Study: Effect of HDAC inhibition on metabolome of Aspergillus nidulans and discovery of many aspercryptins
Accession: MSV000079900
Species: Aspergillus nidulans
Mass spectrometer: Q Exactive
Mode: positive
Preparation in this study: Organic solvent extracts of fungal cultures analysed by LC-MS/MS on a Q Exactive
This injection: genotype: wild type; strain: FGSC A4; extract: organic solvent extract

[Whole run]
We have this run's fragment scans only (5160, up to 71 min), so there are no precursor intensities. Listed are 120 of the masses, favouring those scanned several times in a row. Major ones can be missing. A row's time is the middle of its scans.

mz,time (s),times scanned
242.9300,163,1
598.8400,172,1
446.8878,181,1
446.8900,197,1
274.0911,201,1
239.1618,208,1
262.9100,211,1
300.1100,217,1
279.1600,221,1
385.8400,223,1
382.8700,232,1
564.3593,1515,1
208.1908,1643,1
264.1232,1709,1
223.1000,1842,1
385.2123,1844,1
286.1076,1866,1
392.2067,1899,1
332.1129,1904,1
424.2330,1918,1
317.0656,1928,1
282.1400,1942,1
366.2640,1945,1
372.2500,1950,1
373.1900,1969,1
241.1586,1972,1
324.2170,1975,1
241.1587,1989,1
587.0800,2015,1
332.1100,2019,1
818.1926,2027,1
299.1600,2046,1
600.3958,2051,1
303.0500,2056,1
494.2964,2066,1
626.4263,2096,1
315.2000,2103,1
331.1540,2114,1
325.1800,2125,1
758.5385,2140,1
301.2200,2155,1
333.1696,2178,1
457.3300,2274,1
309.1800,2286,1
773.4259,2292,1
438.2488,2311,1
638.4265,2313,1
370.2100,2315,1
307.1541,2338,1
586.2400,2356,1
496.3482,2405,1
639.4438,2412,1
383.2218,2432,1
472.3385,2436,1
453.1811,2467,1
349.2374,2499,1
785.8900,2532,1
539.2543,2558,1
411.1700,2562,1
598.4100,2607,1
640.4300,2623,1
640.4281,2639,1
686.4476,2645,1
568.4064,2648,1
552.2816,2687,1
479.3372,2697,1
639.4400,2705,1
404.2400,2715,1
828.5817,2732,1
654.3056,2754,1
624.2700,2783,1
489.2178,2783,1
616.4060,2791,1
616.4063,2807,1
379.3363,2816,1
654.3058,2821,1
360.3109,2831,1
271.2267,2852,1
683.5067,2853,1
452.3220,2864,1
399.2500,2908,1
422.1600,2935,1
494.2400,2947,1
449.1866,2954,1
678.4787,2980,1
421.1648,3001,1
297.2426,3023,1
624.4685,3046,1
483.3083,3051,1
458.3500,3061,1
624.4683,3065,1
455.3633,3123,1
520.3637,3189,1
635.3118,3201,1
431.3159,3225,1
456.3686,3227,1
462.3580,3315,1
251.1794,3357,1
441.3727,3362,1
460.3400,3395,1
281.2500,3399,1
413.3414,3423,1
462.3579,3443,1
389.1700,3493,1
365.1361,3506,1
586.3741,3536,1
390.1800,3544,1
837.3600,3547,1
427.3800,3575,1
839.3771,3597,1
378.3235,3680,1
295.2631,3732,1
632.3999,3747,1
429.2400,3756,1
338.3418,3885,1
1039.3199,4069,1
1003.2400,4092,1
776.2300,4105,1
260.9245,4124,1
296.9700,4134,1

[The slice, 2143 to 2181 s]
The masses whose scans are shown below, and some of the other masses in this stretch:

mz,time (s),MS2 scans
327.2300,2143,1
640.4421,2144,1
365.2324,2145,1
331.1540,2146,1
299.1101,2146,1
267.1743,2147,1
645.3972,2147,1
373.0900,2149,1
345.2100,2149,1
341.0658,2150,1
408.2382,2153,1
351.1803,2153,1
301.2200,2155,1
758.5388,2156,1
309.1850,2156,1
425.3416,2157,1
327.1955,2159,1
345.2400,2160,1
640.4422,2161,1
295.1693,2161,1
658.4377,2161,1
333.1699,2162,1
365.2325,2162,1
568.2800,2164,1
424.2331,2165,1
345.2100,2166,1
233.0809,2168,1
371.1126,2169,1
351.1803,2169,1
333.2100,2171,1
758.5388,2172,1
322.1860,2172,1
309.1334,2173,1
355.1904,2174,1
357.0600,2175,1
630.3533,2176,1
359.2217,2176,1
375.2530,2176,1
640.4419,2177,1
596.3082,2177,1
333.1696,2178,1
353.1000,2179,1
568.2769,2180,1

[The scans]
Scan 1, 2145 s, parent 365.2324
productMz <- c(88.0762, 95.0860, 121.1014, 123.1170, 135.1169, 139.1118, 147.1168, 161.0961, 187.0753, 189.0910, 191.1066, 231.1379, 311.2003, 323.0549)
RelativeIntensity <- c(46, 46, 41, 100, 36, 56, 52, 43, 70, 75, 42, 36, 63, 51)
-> Likely formula C21H32O5 ([M+H]+, ion C21H33O5+). Estimated probability 0.96.
Fragment ions:
  311.2003 C21H27O2+ (loss of 3 H2O)
  231.1379 C15H19O2+ (loss of C6H14O3)
  191.1066 C12H15O2+ (loss of C9H18O3)
  189.0910 C12H13O2+ (loss of C9H20O3)
  187.0753 C12H11O2+
  161.0961 C11H13O+
  147.1168 C11H15+
  139.1118 C9H15O+
  135.1169 C10H15+
  123.1170 C9H15+
  121.1014 C9H13+
  95.0860 C7H11+

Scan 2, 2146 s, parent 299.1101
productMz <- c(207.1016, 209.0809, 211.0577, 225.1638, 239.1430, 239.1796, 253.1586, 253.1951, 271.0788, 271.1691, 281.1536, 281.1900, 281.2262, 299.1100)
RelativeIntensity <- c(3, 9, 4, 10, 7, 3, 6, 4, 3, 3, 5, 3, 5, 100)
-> Tentative composition C12H20NaO7+. Another ion of the same compound would help confirm this.

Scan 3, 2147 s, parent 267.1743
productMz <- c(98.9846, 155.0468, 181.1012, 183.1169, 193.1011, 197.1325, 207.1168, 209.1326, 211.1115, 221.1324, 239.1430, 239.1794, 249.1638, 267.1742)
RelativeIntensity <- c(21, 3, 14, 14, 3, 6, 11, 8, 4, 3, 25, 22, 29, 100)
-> Ion formula C19H23O+; adduct and structure open. Estimated probability 0.99.
Fragment ions:
  267.1742 C19H23O+ precursor
  249.1638 C19H21+ (loss of H2O)
  239.1794 C18H23+ (loss of CO)
  239.1430 C17H19O+ (loss of C2H4)
  221.1324 C17H17+ (loss of C2H6O)
  211.1115 C15H15O+ (loss of C4H8)
  209.1326 C16H17+ (loss of C3H6O)
  207.1168 C16H15+ (loss of C3H8O)
  197.1325 C15H17+ (loss of C4H6O)
  193.1011 C15H13+ (loss of C4H10O)
  183.1169 C14H15+ (loss of C5H8O)
  181.1012 C14H13+ (loss of C5H10O)

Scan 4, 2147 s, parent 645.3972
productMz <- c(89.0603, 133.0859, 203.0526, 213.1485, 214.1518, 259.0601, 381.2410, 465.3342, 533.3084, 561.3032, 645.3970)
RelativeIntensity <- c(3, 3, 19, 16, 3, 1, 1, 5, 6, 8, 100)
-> Likely formula C35H58O9 ([M+Na]+, ion C35H58NaO9+). Estimated probability 0.98.
Fragment ions:
  645.3970 C35H58NaO9+ precursor
  561.3032 C29H46NaO9+ (loss of C6H12)
  533.3084 C28H46NaO8+ (loss of C7H12O)
  465.3342 C29H46NaO3+ (loss of C6H12O6)
  381.2410 C23H34NaO3+
  259.0601 C14H11O5+
  213.1485 C12H21O3+
  203.0526 C6H12NaO6+

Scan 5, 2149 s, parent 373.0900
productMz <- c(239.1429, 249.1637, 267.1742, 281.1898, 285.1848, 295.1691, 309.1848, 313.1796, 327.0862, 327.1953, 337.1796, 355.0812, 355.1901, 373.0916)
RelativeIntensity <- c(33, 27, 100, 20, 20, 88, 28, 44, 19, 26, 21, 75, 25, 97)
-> Tentative composition C19H17O8+. This scan alone may not settle the call. Much of the strong signal is not assigned to this ion.

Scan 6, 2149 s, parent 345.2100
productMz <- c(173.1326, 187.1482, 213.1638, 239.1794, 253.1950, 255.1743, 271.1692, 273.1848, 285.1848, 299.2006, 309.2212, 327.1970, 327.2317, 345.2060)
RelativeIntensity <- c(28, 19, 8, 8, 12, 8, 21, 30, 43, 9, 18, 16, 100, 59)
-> Reads as calcium adduct ion (CaC17H36NOCl+). Estimated probability 0.63.

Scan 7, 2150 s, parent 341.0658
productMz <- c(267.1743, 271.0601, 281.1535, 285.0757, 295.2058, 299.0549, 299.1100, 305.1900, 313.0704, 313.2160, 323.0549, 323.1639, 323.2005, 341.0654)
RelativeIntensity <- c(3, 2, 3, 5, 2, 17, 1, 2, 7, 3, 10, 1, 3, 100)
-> Ion formula C18H13O7+; adduct and structure open. Estimated probability 0.97.
Fragment ions:
  341.0654 C18H13O7+ precursor
  323.0549 C18H11O6+ (loss of H2O)
  313.0704 C17H13O6+ (loss of CO)
  299.0549 C16H11O6+ (loss of C2H2O)
  285.0757 C16H13O5+ (loss of C2O2)
  271.0601 C15H11O5+ (loss of C3H2O2)

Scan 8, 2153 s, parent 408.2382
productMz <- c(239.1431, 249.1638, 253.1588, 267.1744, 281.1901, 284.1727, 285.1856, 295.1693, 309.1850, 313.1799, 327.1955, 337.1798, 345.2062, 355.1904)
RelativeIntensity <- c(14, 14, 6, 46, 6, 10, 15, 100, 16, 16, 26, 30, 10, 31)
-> Likely formula C22H30O6 ([M+NH4]+, ion C22H34NO6+). Estimated probability 0.98.
Fragment ions:
  355.1904 C22H27O4+ (loss of 2 H2O + NH3)
  345.2062 C21H29O4+ (loss of CH5NO2)
  337.1798 C22H25O3+
  327.1955 C21H27O3+
  313.1799 C20H25O3+
  309.1850 C21H25O2+
  295.1693 C20H23O2+
  285.1856 C19H25O2+ (loss of C3H9NO4)
  281.1901 C20H25O+
  267.1744 C19H23O+
  249.1638 C19H21+

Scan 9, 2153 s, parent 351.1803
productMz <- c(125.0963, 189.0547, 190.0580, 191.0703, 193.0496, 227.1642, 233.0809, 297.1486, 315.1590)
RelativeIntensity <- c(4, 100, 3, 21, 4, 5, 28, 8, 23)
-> Likely formula C19H26O6 ([M+H]+, ion C19H27O6+). Estimated probability 0.81.
Fragment ions:
  315.1590 C19H23O4+ (loss of 2 H2O)
  297.1486 C19H21O3+ (loss of 3 H2O)
  233.0809 C13H13O4+ (loss of C6H14O2)
  227.1642 C13H23O3+ (loss of C6H4O3)
  193.0496 C10H9O4+ (loss of C9H18O2)
  191.0703 C11H11O3+ (loss of C8H16O3)
  189.0547 C11H9O3+ (loss of C8H18O3)

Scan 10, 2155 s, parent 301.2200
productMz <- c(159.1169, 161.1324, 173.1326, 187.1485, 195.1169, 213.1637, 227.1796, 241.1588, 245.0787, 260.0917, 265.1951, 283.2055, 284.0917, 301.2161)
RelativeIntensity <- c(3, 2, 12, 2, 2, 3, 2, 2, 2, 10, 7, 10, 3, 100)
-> Unknown.

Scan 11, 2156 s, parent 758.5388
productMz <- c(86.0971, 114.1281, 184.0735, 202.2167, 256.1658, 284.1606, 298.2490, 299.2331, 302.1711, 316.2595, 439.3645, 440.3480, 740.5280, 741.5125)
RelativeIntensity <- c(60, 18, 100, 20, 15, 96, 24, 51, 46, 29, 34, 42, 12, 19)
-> Mass differences fit NH3 to 741.5125, H2O to 740.5280. Low-mass fragments fit 114.1281 C7H16N+, 86.0971 C5H12N+.

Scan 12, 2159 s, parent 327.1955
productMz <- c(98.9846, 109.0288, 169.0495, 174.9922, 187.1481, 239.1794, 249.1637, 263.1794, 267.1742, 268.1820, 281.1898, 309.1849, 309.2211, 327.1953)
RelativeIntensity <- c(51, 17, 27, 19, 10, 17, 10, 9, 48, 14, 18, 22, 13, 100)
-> Tentative composition C21H27O3+. Estimated probability 0.79.
Fragment ions:
  327.1953 C21H27O3+ precursor
  309.1849 C21H25O2+ (loss of H2O)
  281.1898 C20H25O+ (loss of CH2O2)
  268.1820 C19H24O+•
  267.1742 C19H23O+ (loss of C2H4O2)
  263.1794 C20H23+ (loss of CH2O2 + H2O)
  249.1637 C19H21+ (loss of C2H6O3)
  239.1794 C18H23+ (loss of C3H4O3)
  187.1481 C14H19+ (loss of C7H8O3)
  109.0288 C6H5O2+

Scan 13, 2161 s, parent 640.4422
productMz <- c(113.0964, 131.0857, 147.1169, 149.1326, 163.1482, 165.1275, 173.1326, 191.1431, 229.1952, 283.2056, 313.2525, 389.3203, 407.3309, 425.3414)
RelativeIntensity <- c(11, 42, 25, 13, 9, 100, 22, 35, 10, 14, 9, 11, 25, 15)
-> Likely formula C35H58O9 ([M+NH4]+, ion C35H62NO9+). Estimated probability 0.78.
Fragment ions:
  313.2525 C22H33O+
  283.2056 C20H27O+
  229.1952 C17H25+
  191.1431 C13H19O+
  173.1326 C13H17+
  165.1275 C11H17O+
  163.1482 C12H19+
  149.1326 C11H17+
  147.1169 C11H15+
  131.0857 C10H11+
  113.0964 C7H13O+

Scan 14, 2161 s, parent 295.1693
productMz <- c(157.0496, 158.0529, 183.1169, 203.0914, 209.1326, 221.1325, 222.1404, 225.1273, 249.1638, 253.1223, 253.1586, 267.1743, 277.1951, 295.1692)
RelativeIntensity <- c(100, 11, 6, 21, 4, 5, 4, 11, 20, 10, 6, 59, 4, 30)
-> Ion formula C20H23O2+; adduct and structure open.

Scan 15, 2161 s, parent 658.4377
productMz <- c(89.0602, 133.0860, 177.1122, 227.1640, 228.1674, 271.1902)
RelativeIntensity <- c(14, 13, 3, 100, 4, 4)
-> Likely formula C31H60O13 ([M+NH4]+, ion C31H64NO13+). Estimated probability 0.98.
Structure candidates for C31H60O13 [M+NH4]+, most likely first:
  CC(=O)CCCCCCCCC(=O)OCCOCCOCCOCCOCCOCCOCCOCCOCCOCCO (in silico): 13%
  C=C(CCCCCCCCC(=O)O)OCCOCCOCCOCCOCCOCCOCCOCCOCCOCCO (in silico): 4%
  other: 83%
Fragment ions:
  271.1902 C15H27O4+
  227.1640 C13H23O3+
  133.0860 C6H13O3+
  89.0602 C4H9O2+

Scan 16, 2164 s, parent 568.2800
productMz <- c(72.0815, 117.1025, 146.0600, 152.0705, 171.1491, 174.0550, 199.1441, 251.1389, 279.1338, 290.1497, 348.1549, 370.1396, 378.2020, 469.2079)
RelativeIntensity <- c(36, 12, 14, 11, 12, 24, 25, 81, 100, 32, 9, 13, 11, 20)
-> Low-mass fragments fit 117.1025 C5H13N2O+, 72.0815 C4H10N+. Candidate ion formulas, none certain: C34H38N3O5+ 0.17.

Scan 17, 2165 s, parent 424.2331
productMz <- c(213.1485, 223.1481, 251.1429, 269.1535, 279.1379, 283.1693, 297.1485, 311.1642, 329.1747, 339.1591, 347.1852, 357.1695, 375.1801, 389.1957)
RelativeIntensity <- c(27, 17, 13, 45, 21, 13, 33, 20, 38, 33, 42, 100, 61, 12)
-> Likely formula C22H30O7 ([M+NH4]+, ion C22H34NO7+). Estimated probability 0.99.
Structure candidates for C22H30O7 [M+NH4]+, most likely first:
  C=C1CC23CC1(O)CCC2C1(C=O)CC(O)CC(C)(C(=O)OC)C1C3C(=O)OC: 10%
  C=C1CC23CC1(O)C(O)CC2C1(C=O)CCCC(C)(C(=O)OC)C1C3C(=O)OC: 5%
  other: 85%
Fragment ions:
  389.1957 C22H29O6+ (loss of H2O + NH3)
  375.1801 C21H27O6+
  357.1695 C21H25O5+
  347.1852 C20H27O5+ (loss of C2H7NO2)
  339.1591 C21H23O4+
  329.1747 C20H25O4+
  311.1642 C20H23O3+
  297.1485 C19H21O3+
  283.1693 C19H23O2+
  279.1379 C19H19O2+
  223.1481 C17H19+
  213.1485 C12H21O3+

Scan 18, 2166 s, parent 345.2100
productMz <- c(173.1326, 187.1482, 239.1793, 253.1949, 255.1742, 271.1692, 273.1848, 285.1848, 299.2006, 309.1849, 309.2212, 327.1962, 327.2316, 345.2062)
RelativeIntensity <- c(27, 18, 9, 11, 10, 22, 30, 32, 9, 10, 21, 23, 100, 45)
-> Reads as calcium adduct ion (CaC17H36NOCl+). Estimated probability 0.63.

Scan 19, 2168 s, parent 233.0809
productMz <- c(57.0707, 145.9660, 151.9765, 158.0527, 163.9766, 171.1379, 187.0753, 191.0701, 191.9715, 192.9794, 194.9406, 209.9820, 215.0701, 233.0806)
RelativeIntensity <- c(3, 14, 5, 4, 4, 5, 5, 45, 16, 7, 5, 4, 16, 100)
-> Tentative composition C13H13O4+. Estimated probability 0.61.
Fragment ions:
  233.0806 C13H13O4+ precursor
  215.0701 C13H11O3+ (loss of H2O)
  191.0701 C11H11O3+ (loss of C2H2O)
  187.0753 C12H11O2+ (loss of CH2O2)

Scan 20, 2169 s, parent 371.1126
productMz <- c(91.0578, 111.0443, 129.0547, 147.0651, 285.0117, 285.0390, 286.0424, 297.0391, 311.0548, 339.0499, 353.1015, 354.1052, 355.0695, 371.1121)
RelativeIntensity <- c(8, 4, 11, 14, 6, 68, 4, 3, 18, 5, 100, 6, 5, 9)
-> Likely formula C20H18O7 ([M+H]+, ion C20H19O7+). Estimated probability 0.98. Class: Anthracenes.
Structure candidates for C20H18O7 [M+H]+, most likely first:
  Norsolorinic acid, CCCCCC(=O)c1c(O)cc2c(c1O)C(=O)c1c(O)cc(O)cc1C2=O: 58%
  5'-epi-averufanin, CC1CCCC(c2c(O)cc3c(c2O)C(=O)c2c(O)cc(O)cc2C3=O)O1: 11%
  CC(O)CCC1COc2cc3c(c(O)c21)C(=O)c1c(O)cc(O)cc1C3=O: 4%
  other: 27%
Fragment ions:
  371.1121 C20H19O7+ precursor
  353.1015 C20H17O6+ (loss of H2O)
  311.0548 C17H11O6+ (loss of C3H8O)
  285.0390 C15H9O6+ (loss of C5H10O)
  147.0651 C6H11O4+
  129.0547 C6H9O3+

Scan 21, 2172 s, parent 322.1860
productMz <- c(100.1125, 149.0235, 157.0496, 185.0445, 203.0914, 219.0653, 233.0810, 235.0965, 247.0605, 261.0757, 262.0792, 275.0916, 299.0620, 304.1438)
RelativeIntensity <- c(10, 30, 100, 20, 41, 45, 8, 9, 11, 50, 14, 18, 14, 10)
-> Likely formula C14H24O7 ([M+NH4]+, ion C14H28NO7+).

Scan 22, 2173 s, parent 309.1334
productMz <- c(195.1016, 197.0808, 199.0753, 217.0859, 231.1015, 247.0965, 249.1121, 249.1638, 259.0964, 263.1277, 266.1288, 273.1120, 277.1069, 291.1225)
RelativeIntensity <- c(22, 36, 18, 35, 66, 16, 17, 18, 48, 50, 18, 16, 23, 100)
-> Likely formula C16H20O6 ([M+H]+, ion C16H21O6+). Estimated probability 0.93.
Fragment ions:
  291.1225 C16H19O5+ (loss of H2O)
  277.1069 C15H17O5+ (loss of CH4O)
  273.1120 C16H17O4+ (loss of 2 H2O)
  263.1277 C15H19O4+ (loss of CH2O2)
  259.0964 C15H15O4+
  249.1121 C14H17O4+ (loss of C2H4O2)
  247.0965 C14H15O4+ (loss of C2H6O2)
  231.1015 C14H15O3+ (loss of C2H6O3)
  217.0859 C13H13O3+ (loss of C3H8O3)
  199.0753 C13H11O2+
  197.0808 C10H13O4+ (loss of C6H8O2)
  195.1016 C11H15O3+ (loss of C5H6O3)

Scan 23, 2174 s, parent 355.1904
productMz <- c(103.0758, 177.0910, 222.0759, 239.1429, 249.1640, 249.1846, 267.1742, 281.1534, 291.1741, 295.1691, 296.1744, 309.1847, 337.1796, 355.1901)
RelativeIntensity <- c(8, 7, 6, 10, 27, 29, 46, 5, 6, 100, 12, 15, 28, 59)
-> Ion formula C22H27O4+; adduct and structure open. Estimated probability 1.00.
Fragment ions:
  355.1901 C22H27O4+ precursor
  337.1796 C22H25O3+ (loss of H2O)
  309.1847 C21H25O2+ (loss of CH2O2)
  295.1691 C20H23O2+ (loss of C2H4O2)
  291.1741 C21H23O+ (loss of CH2O2 + H2O)
  281.1534 C19H21O2+ (loss of C3H6O2)
  267.1742 C19H23O+ (loss of C3H4O3)
  249.1640 C19H21+ (loss of C3H6O4)
  239.1429 C17H19O+ (loss of C5H8O3)
  177.0910 C11H13O2+ (loss of C11H14O2)
  103.0758 C5H11O2+

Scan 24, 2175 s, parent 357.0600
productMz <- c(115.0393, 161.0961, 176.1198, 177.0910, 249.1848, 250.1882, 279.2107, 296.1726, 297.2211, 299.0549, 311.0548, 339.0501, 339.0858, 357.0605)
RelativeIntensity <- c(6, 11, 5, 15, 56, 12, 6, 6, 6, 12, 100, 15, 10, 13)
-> Likely formula C18H12O8 ([M+H]+, ion C18H13O8+). Estimated probability 0.94.
Fragment ions:
  357.0605 C18H13O8+ precursor
  339.0501 C18H11O7+ (loss of H2O)
  311.0548 C17H11O6+ (loss of CH2O2)
  299.0549 C16H11O6+ (loss of C2H2O2)

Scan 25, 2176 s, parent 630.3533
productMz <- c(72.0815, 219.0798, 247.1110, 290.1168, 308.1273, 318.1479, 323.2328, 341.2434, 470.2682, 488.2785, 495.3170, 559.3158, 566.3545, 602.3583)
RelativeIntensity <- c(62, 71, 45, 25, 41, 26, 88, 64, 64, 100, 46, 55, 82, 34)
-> Mass differences fit CO to 602.3583. Low-mass fragments fit 72.0815 C4H10N+.

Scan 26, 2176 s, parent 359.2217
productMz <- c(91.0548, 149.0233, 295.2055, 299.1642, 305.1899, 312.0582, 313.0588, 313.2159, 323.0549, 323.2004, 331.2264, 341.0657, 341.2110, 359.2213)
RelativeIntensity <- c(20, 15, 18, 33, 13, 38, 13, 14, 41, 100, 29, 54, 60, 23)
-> Ion formula C22H31O4+; adduct and structure open. Estimated probability 1.00.
Fragment ions:
  359.2213 C22H31O4+ precursor
  341.2110 C22H29O3+ (loss of H2O)
  331.2264 C21H31O3+ (loss of CO)
  323.2004 C22H27O2+ (loss of 2 H2O)
  313.2159 C21H29O2+ (loss of CH2O2)
  305.1899 C22H25O+ (loss of 3 H2O)
  299.1642 C19H23O3+ (loss of C3H8O)
  295.2055 C21H27O+ (loss of CH2O2 + H2O)
  149.0233 C8H5O3+
  91.0548 C7H7+

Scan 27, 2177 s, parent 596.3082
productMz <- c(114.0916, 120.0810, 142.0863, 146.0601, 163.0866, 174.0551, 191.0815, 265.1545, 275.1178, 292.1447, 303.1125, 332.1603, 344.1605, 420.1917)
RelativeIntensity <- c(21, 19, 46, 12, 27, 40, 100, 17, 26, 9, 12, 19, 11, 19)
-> Low-mass fragments fit 120.0810 C8H10N+, 114.0916 C6H12NO+. Often a marker: 120.0810 (phenylalanine immonium); isomers are possible.

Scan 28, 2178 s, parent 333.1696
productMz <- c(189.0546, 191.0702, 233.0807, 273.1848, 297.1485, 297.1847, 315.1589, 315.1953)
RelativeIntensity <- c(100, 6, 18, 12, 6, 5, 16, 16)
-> Ion formula C19H25O5+; adduct and structure open. Estimated probability 0.99.
Fragment ions:
  315.1589 C19H23O4+ (loss of H2O)
  297.1485 C19H21O3+ (loss of 2 H2O)
  233.0807 C13H13O4+ (loss of C6H12O)
  191.0702 C11H11O3+ (loss of C8H14O2)
  189.0546 C11H9O3+ (loss of C8H16O2)

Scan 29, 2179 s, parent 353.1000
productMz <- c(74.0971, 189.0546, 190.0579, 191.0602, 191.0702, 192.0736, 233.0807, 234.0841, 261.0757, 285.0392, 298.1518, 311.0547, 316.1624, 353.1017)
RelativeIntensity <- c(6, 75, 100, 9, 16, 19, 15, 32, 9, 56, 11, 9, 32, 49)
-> Mass differences fit C5H8 to 285.0392. Low-mass fragments fit 74.0971 C4H12N+.

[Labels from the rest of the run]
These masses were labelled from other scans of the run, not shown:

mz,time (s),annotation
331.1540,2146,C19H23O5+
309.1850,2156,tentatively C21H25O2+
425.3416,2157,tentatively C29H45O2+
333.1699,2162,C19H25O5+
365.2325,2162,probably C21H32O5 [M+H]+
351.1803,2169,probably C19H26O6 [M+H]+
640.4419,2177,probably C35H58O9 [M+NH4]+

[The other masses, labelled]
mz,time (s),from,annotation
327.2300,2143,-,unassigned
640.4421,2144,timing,probably [M+NH4]+ of the molecule that gives 645.3972 (C35H58O9)
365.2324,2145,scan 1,probably C21H32O5 [M+H]+
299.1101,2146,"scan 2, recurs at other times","tentatively C12H20NaO7+ (perhaps background, or a peak's tail)"
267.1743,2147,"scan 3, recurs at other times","C19H23O+ (perhaps background, or a peak's tail)"
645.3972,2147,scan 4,probably C35H58O9 [M+Na]+
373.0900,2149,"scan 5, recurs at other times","tentatively C19H17O8+ (the spectrum may be mixed) (perhaps background, or a peak's tail)"
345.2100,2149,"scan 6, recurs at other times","probably a calcium adduct ion (perhaps background, or a peak's tail)"
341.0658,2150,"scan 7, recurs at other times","C18H13O7+ (perhaps background, or a peak's tail)"
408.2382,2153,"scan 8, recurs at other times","probably C22H30O6 [M+NH4]+ (perhaps background, or a peak's tail)"
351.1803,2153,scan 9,probably C19H26O6 [M+H]+
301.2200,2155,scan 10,unassigned
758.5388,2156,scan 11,unassigned
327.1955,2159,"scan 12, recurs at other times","tentatively C21H27O3+ (perhaps background, or a peak's tail)"
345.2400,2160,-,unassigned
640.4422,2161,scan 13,probably C35H58O9 [M+NH4]+
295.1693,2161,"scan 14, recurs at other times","probably C20H23O2+ (perhaps background, or a peak's tail)"
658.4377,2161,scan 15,probably C31H60O13 [M+NH4]+
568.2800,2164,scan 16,unassigned
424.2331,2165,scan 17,probably C22H30O7 [M+NH4]+
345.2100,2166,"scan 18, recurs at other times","probably a calcium adduct ion (perhaps background, or a peak's tail)"
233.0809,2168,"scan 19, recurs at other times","tentatively C13H13O4+ (perhaps background, or a peak's tail)"
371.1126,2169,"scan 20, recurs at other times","probably C20H18O7 [M+H]+ (perhaps background, or a peak's tail)"
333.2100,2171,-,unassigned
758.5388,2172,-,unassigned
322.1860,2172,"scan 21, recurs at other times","probably C14H24O7 [M+NH4]+ (perhaps background, or a peak's tail)"
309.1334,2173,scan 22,probably C16H20O6 [M+H]+
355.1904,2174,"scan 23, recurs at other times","C22H27O4+ (perhaps background, or a peak's tail)"
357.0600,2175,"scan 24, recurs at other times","probably C18H12O8 [M+H]+ (perhaps background, or a peak's tail)"
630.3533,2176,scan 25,unassigned
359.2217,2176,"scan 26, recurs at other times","C22H31O4+ (perhaps background, or a peak's tail)"
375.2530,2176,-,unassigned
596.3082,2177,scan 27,unassigned
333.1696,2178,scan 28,C19H25O5+
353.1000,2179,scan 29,unassigned
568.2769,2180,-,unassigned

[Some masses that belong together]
- At 2147 s, 2 masses probably come from one molecule, C35H58O9: 645.3972 [M+Na]+ and 640.4421 [M+NH4]+.